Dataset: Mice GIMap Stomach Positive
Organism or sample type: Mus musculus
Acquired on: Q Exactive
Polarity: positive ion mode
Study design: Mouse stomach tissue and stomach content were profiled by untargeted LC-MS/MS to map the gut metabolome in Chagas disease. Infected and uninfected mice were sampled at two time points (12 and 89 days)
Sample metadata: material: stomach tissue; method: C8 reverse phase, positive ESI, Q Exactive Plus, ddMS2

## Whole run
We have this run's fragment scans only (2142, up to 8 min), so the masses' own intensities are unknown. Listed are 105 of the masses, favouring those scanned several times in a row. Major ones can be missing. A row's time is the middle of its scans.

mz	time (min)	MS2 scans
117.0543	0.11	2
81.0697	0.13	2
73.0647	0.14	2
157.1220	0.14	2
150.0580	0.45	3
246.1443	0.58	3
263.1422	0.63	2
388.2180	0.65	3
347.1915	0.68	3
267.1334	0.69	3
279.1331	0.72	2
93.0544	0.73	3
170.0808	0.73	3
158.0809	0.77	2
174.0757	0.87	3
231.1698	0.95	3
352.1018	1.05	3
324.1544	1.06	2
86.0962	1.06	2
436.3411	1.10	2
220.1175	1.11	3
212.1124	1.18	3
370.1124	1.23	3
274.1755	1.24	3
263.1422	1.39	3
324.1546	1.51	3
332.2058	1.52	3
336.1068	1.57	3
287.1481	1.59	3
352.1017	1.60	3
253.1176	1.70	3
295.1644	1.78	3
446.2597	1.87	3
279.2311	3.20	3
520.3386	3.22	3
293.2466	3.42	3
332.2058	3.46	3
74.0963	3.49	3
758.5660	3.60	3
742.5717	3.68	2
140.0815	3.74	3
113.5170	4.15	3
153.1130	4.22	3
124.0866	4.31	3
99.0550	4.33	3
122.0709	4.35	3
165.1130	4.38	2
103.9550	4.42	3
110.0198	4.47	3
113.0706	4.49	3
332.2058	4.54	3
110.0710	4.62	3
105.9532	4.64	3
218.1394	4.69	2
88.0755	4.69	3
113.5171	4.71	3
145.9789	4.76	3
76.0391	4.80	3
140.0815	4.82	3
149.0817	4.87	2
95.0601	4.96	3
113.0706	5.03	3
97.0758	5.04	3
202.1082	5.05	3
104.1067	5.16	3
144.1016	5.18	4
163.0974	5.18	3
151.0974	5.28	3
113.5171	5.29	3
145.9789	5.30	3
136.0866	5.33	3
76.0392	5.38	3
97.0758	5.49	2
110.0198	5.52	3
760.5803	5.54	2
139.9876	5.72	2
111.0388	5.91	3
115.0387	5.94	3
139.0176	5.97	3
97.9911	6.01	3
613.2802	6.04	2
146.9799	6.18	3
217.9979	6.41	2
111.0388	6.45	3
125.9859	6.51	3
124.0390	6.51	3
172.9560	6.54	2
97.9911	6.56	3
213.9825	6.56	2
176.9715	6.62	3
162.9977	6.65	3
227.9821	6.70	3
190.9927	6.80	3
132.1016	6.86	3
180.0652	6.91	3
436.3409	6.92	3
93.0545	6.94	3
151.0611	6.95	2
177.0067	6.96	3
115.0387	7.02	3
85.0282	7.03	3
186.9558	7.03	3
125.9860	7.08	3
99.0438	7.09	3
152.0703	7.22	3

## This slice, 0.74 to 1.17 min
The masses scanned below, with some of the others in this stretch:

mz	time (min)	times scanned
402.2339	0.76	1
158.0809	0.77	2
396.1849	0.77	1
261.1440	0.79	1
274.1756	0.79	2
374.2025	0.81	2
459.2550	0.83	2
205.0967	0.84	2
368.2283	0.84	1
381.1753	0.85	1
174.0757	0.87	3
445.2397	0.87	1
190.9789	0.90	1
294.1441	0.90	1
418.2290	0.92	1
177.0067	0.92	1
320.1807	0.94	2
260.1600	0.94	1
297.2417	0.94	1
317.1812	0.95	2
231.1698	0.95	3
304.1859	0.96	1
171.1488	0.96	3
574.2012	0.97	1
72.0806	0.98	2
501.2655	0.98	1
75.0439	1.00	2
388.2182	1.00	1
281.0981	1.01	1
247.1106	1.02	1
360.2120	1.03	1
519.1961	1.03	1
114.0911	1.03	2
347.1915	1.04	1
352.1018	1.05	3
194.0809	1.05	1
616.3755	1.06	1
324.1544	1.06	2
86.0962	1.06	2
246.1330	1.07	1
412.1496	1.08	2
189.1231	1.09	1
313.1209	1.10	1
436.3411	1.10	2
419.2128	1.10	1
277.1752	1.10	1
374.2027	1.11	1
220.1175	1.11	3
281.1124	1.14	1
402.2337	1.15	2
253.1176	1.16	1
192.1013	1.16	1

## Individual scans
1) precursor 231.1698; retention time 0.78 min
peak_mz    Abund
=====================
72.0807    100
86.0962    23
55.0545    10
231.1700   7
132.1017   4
C11H23N2O3+; most likely C11H22N2O3 as [M+H]+. No structure assigned. Class: Carboxylic acids and derivatives.
Chance of each structure for C11H22N2O3 [M+H]+:
  Valylleucine, CC(C)CC(NC(=O)C(N)C(C)C)C(=O)O, p=8%
  ValylIsoleucine, CCC(C)C(NC(=O)C(N)C(C)C)C(=O)O, p=5%
  none of these, p=87%
Annotated peaks:
  231.1700: C11H23N2O3+ precursor
  132.1017: C6H14NO2+
  86.0962: C5H12N+
  72.0807: C4H10N+
  55.0545: C4H7+

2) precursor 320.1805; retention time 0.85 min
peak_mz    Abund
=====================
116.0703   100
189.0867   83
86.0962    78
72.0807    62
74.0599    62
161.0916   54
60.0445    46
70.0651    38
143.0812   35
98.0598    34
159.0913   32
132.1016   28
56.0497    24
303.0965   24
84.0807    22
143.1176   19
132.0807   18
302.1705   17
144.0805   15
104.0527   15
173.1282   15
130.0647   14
C13H26N3O6+; most likely C13H25N3O6 as [M+H]+. No structure assigned.
Chance of each structure for C13H25N3O6 [M+H]+:
  Ser-Thr-Ile, CCC(C)C(NC(=O)C(NC(=O)C(N)CO)C(C)O)C(=O)O, p=11%
  Ser-Thr-Leu, CC(C)CC(NC(=O)C(NC(=O)C(N)CO)C(C)O)C(=O)O, p=9%
  none of these, p=80%
Annotated peaks:
  302.1705: C13H24N3O5+
  189.0867: C7H13N2O4+
  173.1282: C8H17N2O2+
  161.0916: C6H13N2O3+
  159.0913: C10H11N2+
  144.0805: C10H10N+
  143.1176: C7H15N2O+
  143.0812: C6H11N2O2+
  132.1016: C6H14NO2+
  132.0807: C9H10N+
  130.0647: C9H8N+
  116.0703: C5H10NO2+
  98.0598: C5H8NO+
  86.0962: C5H12N+
  84.0807: C5H10N+
  74.0599: C3H8NO+
  72.0807: C4H10N+
  70.0651: C4H8N+
  60.0445: C2H6NO+
  56.0497: C3H6N+

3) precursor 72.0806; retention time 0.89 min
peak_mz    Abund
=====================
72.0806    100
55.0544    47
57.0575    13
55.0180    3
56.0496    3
The ion is C4H10N+. May be an in-source fragment.
Annotated peaks:
  72.0806: C4H10N+ precursor
  56.0496: C3H6N+
  55.0544: C4H7+

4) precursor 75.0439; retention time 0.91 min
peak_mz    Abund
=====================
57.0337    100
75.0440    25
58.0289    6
C3H7O2+; most likely C3H6O2 as [M+H]+. No structure assigned.
Chance of each structure:
  propionate, CCC(=O)O as [M+H]+, p=21%
  Reuterin, O=CCCO as [M+H]+, p=13%
  Hydroxyacetone, CC(=O)CO as [M+H]+, p=11%
  Glycerol, OCC(O)CO as [M+H-H2O]+, p=5%
  none of these, p=50%
Annotated peaks:
  75.0440: C3H7O2+ precursor
  57.0337: C3H5O+

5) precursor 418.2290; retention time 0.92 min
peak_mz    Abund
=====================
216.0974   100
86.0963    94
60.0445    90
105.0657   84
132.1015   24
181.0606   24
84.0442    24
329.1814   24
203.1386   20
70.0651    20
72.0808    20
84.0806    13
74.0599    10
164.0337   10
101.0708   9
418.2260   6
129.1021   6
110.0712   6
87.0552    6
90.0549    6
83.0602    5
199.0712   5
C17H32N5O7+; most likely C17H31N5O7 as [M+H]+. No structure assigned.
Chance of each structure for C17H31N5O7 [M+H]+:
  CC(C)CC(NC(=O)C(CCC(N)=O)NC(=O)C(N)CO)C(=O)NC(C)C(=O)O (in silico), p=15%
  none of these, p=85%
Annotated peaks:
  418.2260: C17H32N5O7+ precursor
  329.1814: C14H25N4O5+
  216.0974: C8H14N3O4+
  203.1386: C9H19N2O3+
  199.0712: C8H11N2O4+
  181.0606: C8H9N2O3+
  164.0337: C8H6NO3+
  132.1015: C6H14NO2+
  129.1021: C6H13N2O+
  110.0712: C5H8N3+
  105.0657: C3H9N2O2+
  101.0708: C4H9N2O+
  90.0549: C3H8NO2+
  87.0552: C3H7N2O+
  86.0963: C5H12N+
  84.0806: C5H10N+
  84.0442: C4H6NO+
  83.0602: C4H7N2+
  74.0599: C3H8NO+
  72.0808: C4H10N+
  70.0651: C4H8N+
  60.0445: C2H6NO+

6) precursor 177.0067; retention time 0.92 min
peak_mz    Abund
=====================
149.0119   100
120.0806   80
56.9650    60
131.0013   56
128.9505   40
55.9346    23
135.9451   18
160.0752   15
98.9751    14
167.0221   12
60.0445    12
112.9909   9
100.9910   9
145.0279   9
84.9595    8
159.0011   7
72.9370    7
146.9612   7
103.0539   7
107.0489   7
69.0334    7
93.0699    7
Probably not a sample metabolite as such: calcium adduct ion, CaC4H9O5+.

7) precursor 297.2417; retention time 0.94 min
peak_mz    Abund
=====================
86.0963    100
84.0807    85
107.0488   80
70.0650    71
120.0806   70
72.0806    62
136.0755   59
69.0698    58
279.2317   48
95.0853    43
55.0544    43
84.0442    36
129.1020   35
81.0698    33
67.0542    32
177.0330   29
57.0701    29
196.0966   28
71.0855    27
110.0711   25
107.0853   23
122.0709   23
Neutral losses: H2O to 279.2317. Small ions: 107.0853 C8H11+, 95.0853 C7H11+, 86.0963 C5H12N+, 84.0807 C5H10N+, 84.0442 C4H6NO+, 81.0698 C6H9+, 72.0806 C4H10N+, 71.0855 C5H11+, 70.0650 C4H8N+, 69.0698 C5H9+, 67.0542 C5H7+, 57.0701 C4H9+, 55.0544 C4H7+. Possible markers: 86.0963 (leucine or isoleucine immonium), 84.0807 (lysine or pipecolate immonium), 84.0442 (glutamate or glutamine fragment).

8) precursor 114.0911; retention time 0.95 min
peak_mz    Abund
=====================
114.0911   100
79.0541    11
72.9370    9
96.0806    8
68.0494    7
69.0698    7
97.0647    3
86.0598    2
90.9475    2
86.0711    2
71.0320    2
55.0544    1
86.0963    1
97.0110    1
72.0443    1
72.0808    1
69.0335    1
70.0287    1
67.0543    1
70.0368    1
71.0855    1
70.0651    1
[M+H]+ of C6H11NO; best candidate, uncertain: Caprolactam, OC1=NCCCCC1.
Chance of each structure:
  Caprolactam, OC1=NCCCCC1 as [M+H]+, p=53%
  Aminocaproic acid, NCCCCCC(=O)O as [M+H-H2O]+, p=4%
  none of these, p=43%
Annotated peaks:
  114.0911: C6H12NO+ precursor
  97.0647: C6H9O+
  96.0806: C6H10N+
  86.0963: C5H12N+
  86.0598: C4H8NO+
  79.0541: C6H7+
  72.0808: C4H10N+
  72.0443: C3H6NO+
  71.0855: C5H11+
  70.0651: C4H8N+
  70.0287: C3H4NO+
  69.0698: C5H9+
  69.0335: C4H5O+
  68.0494: C4H6N+
  67.0543: C5H7+
  55.0544: C4H7+

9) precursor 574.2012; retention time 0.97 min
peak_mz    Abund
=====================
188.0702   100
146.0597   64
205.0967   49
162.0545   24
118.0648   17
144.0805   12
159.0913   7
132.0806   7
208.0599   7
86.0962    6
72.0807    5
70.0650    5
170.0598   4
Ranked ion formulas (unconfirmed): C27H32N3O11+, score 0.25. Small ions: 159.0913 C10H11N2+, 144.0805 C10H10N+, 132.0806 C9H10N+, 118.0648 C8H8N+, 86.0962 C5H12N+, 72.0807 C4H10N+.

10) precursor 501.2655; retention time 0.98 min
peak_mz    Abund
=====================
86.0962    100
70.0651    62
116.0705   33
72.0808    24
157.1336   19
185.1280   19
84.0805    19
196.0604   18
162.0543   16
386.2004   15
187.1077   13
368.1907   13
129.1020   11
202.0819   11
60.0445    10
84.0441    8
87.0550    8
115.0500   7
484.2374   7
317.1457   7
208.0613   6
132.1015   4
Ion formula probably C21H37N6O8+.
Annotated peaks:
  484.2374: C21H34N5O8+
  368.1907: C16H26N5O5+
  317.1457: C12H21N4O6+
  208.0613: C11H6N5+
  202.0819: C7H12N3O4+
  187.1077: C8H15N2O3+
  185.1280: C9H17N2O2+
  162.0543: C9H8NO2+
  157.1336: C8H17N2O+
  132.1015: C6H14NO2+
  129.1020: C6H13N2O+
  116.0705: C5H10NO2+
  115.0500: C4H7N2O2+
  87.0550: C3H7N2O+
  86.0962: C5H12N+
  84.0805: C5H10N+
  84.0441: C4H6NO+
  72.0808: C4H10N+
  70.0651: C4H8N+
  60.0445: C2H6NO+

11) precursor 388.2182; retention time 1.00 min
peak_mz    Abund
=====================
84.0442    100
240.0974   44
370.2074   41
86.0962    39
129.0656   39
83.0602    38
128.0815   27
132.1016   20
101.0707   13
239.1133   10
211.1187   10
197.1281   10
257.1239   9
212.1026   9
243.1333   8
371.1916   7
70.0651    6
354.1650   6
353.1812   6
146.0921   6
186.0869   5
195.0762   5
C16H30N5O6+; most likely C16H29N5O6 as [M+H]+. No structure assigned.
Chance of each structure for C16H29N5O6 [M+H]+:
  Gln-Gln-Leu, CC(C)CC(NC(=O)C(CCC(N)=O)NC(=O)C(N)CCC(N)=O)C(=O)O, p=28%
  Gln-Gln-Ile, CCC(C)C(NC(=O)C(CCC(N)=O)NC(=O)C(N)CCC(N)=O)C(=O)O, p=15%
  none of these, p=57%
Annotated peaks:
  371.1916: C16H27N4O6+
  370.2074: C16H28N5O5+
  353.1812: C16H25N4O5+
  257.1239: C10H17N4O4+
  243.1333: C11H19N2O4+
  240.0974: C10H14N3O4+
  239.1133: C10H15N4O3+
  212.1026: C9H14N3O3+
  211.1187: C9H15N4O2+
  197.1281: C10H17N2O2+
  195.0762: C9H11N2O3+
  186.0869: C7H12N3O3+
  146.0921: C5H12N3O2+
  132.1016: C6H14NO2+
  129.0656: C5H9N2O2+
  128.0815: C5H10N3O+
  101.0707: C4H9N2O+
  86.0962: C5H12N+
  84.0442: C4H6NO+
  83.0602: C4H7N2+
  70.0651: C4H8N+

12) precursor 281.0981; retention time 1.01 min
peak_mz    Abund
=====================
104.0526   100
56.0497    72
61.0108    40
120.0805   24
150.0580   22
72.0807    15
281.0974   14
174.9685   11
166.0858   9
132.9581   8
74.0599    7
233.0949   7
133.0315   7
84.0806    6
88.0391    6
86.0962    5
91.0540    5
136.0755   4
[M+H]+ of C10H20N2O3S2; probably H-met-met-oh, CSCCC(N)C(=O)NC(CCSC)C(=O)O or a near isomer. Class: Carboxylic acids and derivatives.
Annotated peaks:
  281.0974: C10H21N2O3S2+ precursor
  233.0949: C9H17N2O3S+
  166.0858: C9H12NO2+
  150.0580: C5H12NO2S+
  136.0755: C8H10NO+
  133.0315: C5H9O2S+
  120.0805: C8H10N+
  104.0526: C4H10NS+
  91.0540: C7H7+
  88.0391: C3H6NO2+
  86.0962: C5H12N+
  84.0806: C5H10N+
  74.0599: C3H8NO+
  72.0807: C4H10N+
  61.0108: C2H5S+
  56.0497: C3H6N+

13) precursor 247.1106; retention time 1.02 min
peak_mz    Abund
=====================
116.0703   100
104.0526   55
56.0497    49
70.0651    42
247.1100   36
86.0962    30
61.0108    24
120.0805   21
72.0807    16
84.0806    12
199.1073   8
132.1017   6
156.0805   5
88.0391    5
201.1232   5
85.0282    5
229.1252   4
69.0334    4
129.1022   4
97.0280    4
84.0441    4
[M+H]+ of C10H18N2O3S; probably Methionylproline, CSCCC(N)C(=O)N1CCCC1C(=O)O or a near isomer. Class: Carboxylic acids and derivatives.
Annotated peaks:
  247.1100: C10H19N2O3S+ precursor
  201.1232: C9H17N2O3+
  199.1073: C9H15N2O3+
  132.1017: C6H14NO2+
  129.1022: C6H13N2O+
  120.0805: C8H10N+
  116.0703: C5H10NO2+
  104.0526: C4H10NS+
  97.0280: C5H5O2+
  88.0391: C3H6NO2+
  86.0962: C5H12N+
  85.0282: C4H5O2+
  84.0806: C5H10N+
  84.0441: C4H6NO+
  72.0807: C4H10N+
  70.0651: C4H8N+
  69.0334: C4H5O+
  61.0108: C2H5S+
  56.0497: C3H6N+

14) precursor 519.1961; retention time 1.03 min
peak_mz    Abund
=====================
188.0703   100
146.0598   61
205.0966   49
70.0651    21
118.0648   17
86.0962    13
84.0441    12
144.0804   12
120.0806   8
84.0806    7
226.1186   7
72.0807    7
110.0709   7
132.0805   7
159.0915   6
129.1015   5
Ranked ion formulas (unconfirmed): C25H31N2O10+, score 0.61. Assuming C25H31N2O10+: peaks explained: 205.0966 C11H13N2O2+, 188.0703 C11H10NO2+, 159.0915 C10H11N2+, 146.0598 C9H8NO+, 144.0804 C10H10N+, 132.0805 C9H10N+, 129.1015 C6H13N2O+, 120.0806 C8H10N+, 118.0648 C8H8N+, 86.0962 C5H12N+, 84.0806 C5H10N+, 84.0441 C4H6NO+, 72.0807 C4H10N+, 70.0651 C4H8N+.

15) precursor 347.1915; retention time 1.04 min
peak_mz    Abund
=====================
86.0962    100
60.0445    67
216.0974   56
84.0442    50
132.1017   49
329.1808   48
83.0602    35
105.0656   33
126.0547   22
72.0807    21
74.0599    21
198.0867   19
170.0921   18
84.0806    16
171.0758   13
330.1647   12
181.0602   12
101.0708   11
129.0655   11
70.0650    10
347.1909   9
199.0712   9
Tentatively Ser-Gln-Ile, CCC(C)C(NC(=O)C(CCC(N)=O)NC(=O)C(N)CO)C(=O)O or a related isomer (C14H26N4O6, [M+H]+).
Chance of each structure for C14H26N4O6 [M+H]+:
  Ser-Gln-Ile, CCC(C)C(NC(=O)C(CCC(N)=O)NC(=O)C(N)CO)C(=O)O, p=13%
  Ser-Gln-Leu, CC(C)CC(NC(=O)C(CCC(N)=O)NC(=O)C(N)CO)C(=O)O, p=10%
  none of these, p=77%
Annotated peaks:
  347.1909: C14H27N4O6+ precursor
  330.1647: C14H24N3O6+
  329.1808: C14H25N4O5+
  216.0974: C8H14N3O4+
  199.0712: C8H11N2O4+
  198.0867: C8H12N3O3+
  181.0602: C8H9N2O3+
  171.0758: C7H11N2O3+
  170.0921: C7H12N3O2+
  132.1017: C6H14NO2+
  129.0655: C5H9N2O2+
  126.0547: C6H8NO2+
  105.0656: C3H9N2O2+
  101.0708: C4H9N2O+
  86.0962: C5H12N+
  84.0806: C5H10N+
  84.0442: C4H6NO+
  83.0602: C4H7N2+
  74.0599: C3H8NO+
  72.0807: C4H10N+
  70.0650: C4H8N+
  60.0445: C2H6NO+

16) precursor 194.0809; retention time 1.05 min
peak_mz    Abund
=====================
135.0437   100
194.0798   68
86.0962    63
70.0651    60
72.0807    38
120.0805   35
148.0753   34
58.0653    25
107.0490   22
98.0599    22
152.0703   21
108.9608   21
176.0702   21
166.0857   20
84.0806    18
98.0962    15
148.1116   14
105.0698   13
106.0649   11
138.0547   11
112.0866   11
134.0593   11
The ion is C10H12NO3+.
Chance of each structure for C10H11NO3 [M+H]+:
  N-acetyl-alpha-phenylglycine, CC(=O)NC(C(=O)O)c1ccccc1, p=6%
  N-[(E)-2-(2,5-dihydroxyphenyl)ethenyl]acetamide, CC(=O)NC=Cc1cc(O)ccc1O, p=4%
  N-[(E)-2-(2,5-dihydroxyphenyl)ethenyl]-N-methylformamide, CN(C=O)C=Cc1cc(O)ccc1O, p=3%
  none of these, p=87%
Annotated peaks:
  194.0798: C10H12NO3+ precursor
  176.0702: C10H10NO2+
  166.0857: C9H12NO2+
  152.0703: C8H10NO2+
  148.0753: C9H10NO+
  138.0547: C7H8NO2+
  135.0437: C8H7O2+
  134.0593: C8H8NO+
  120.0805: C8H10N+
  107.0490: C7H7O+
  106.0649: C7H8N+
  105.0698: C8H9+
  98.0599: C5H8NO+
  70.0651: C4H8N+
  58.0653: C3H8N+

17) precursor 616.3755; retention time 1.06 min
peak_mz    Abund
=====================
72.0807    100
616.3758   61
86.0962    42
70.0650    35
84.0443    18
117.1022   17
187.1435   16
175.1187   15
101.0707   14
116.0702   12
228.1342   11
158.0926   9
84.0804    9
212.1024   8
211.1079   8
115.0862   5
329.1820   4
The ion is C26H50N9O8+.
Annotated peaks:
  616.3758: C26H50N9O8+ precursor
  228.1342: C10H18N3O3+
  212.1024: C9H14N3O3+
  211.1079: C10H15N2O3+
  187.1435: C9H19N2O2+
  175.1187: C6H15N4O2+
  158.0926: C6H12N3O2+
  117.1022: C5H13N2O+
  116.0702: C5H10NO2+
  115.0862: C5H11N2O+
  101.0707: C4H9N2O+
  86.0962: C5H12N+
  84.0804: C5H10N+
  84.0443: C4H6NO+
  72.0807: C4H10N+
  70.0650: C4H8N+

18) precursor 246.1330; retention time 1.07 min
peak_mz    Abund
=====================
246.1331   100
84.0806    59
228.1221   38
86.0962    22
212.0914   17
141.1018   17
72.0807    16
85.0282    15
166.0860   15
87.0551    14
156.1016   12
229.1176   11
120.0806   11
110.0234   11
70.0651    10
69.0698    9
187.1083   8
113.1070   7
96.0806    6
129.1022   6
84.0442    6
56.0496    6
The ion is C11H20NO5+. This scan alone may not settle the call.
Annotated peaks:
  246.1331: C11H20NO5+ precursor
  228.1221: C11H18NO4+
  212.0914: C10H14NO4+
  166.0860: C9H12NO2+
  156.1016: C8H14NO2+
  120.0806: C8H10N+
  110.0234: C5H4NO2+
  96.0806: C6H10N+
  86.0962: C5H12N+
  85.0282: C4H5O2+
  84.0806: C5H10N+
  84.0442: C4H6NO+
  72.0807: C4H10N+
  70.0651: C4H8N+
  69.0698: C5H9+
  56.0496: C3H6N+

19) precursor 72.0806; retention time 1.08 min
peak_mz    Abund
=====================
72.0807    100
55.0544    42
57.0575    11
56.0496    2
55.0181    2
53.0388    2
The ion is C4H10N+. May be an in-source fragment.
Annotated peaks:
  72.0807: C4H10N+ precursor
  56.0496: C3H6N+
  55.0544: C4H7+

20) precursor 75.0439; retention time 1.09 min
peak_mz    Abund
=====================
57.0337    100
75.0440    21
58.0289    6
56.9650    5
C3H7O2+; most likely C3H6O2 as [M+H]+. No structure assigned.
Chance of each structure:
  propionate, CCC(=O)O as [M+H]+, p=21%
  Reuterin, O=CCCO as [M+H]+, p=13%
  Hydroxyacetone, CC(=O)CO as [M+H]+, p=11%
  Glycerol, OCC(O)CO as [M+H-H2O]+, p=5%
  none of these, p=50%
Annotated peaks:
  75.0440: C3H7O2+ precursor
  57.0337: C3H5O+

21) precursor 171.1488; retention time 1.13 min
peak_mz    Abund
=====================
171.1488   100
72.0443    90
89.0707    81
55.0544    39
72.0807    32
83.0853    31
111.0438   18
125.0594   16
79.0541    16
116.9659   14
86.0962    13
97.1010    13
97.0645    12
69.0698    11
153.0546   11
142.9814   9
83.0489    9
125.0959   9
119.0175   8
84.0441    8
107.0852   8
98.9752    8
C9H19N2O+; most likely C9H18N2O as [M+H]+. No structure assigned.
Chance of each structure for C9H18N2O [M+H]+:
  3-Cyclohexyl-1,1-dimethylurea, CN(C)C(=O)NC1CCCCC1, p=34%
  none of these, p=66%
Annotated peaks:
  171.1488: C9H19N2O+ precursor
  125.0959: C8H13O+
  107.0852: C8H11+
  97.1010: C7H13+
  97.0645: C6H9O+
  89.0707: C3H9N2O+
  86.0962: C5H12N+
  84.0441: C4H6NO+
  83.0853: C6H11+
  83.0489: C5H7O+
  79.0541: C6H7+
  72.0807: C4H10N+
  72.0443: C3H6NO+
  69.0698: C5H9+
  55.0544: C4H7+

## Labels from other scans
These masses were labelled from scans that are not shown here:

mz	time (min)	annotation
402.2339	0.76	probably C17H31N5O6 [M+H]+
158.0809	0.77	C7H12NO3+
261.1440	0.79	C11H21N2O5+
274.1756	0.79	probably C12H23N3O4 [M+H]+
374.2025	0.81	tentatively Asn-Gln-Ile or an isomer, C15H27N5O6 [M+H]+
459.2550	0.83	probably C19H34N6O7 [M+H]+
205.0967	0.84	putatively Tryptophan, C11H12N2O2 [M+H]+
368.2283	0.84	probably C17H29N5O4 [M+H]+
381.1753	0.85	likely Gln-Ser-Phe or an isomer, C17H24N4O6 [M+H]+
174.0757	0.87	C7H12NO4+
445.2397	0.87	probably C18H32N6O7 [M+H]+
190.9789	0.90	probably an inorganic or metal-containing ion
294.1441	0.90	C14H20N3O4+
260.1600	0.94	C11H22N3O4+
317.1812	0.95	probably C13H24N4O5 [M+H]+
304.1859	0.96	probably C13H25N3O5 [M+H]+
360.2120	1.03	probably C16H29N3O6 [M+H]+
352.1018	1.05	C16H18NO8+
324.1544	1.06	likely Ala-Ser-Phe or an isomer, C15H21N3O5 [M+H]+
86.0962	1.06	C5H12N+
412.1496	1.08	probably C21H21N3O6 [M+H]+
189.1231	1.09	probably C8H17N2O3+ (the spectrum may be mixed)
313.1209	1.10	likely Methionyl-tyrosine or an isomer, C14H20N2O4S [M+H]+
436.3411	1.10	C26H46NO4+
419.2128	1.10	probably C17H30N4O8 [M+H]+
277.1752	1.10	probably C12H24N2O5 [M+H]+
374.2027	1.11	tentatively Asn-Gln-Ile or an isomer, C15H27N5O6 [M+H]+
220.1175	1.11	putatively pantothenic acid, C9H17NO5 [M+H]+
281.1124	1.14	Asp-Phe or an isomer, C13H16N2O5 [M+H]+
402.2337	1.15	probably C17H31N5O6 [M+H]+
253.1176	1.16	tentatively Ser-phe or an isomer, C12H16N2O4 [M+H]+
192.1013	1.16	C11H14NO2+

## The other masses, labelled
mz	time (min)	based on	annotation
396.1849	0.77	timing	probably [M+Na]+ of the molecule that gives 374.2025 (tentatively Asn-Gln-Ile or an isomer)
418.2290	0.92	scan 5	probably C17H31N5O7 [M+H]+
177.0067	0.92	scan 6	probably a calcium adduct ion
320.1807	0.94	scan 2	probably C13H25N3O6 [M+H]+
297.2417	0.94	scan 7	unassigned
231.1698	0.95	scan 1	probably C11H22N2O3 [M+H]+
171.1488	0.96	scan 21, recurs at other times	probably C9H18N2O [M+H]+ (perhaps background, or a peak's tail)
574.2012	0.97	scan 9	unassigned
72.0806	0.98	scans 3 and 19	C4H10N+
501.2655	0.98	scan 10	tentatively C21H37N6O8+
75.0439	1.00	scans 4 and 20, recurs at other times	probably C3H6O2 [M+H]+ (perhaps background, or a peak's tail)
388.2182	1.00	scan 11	probably C16H29N5O6 [M+H]+
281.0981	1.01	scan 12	likely H-met-met-oh or an isomer, C10H20N2O3S2 [M+H]+
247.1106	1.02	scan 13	likely Methionylproline or an isomer, C10H18N2O3S [M+H]+
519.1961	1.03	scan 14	unassigned
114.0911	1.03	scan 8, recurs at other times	tentatively Caprolactam, C6H11NO [M+H]+, usually a lab contaminant (perhaps background, or a peak's tail)
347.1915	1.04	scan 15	tentatively Ser-Gln-Ile or an isomer, C14H26N4O6 [M+H]+
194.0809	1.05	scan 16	C10H12NO3+
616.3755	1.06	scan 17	C26H50N9O8+
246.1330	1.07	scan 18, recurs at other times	probably C11H20NO5+ (perhaps background, or a peak's tail)

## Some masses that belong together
- At 0.81 min, 2 masses probably come from one molecule, tentatively Asn-Gln-Ile or an isomer (C15H27N5O6): 374.2025 [M+H]+ and 396.1849 [M+Na]+.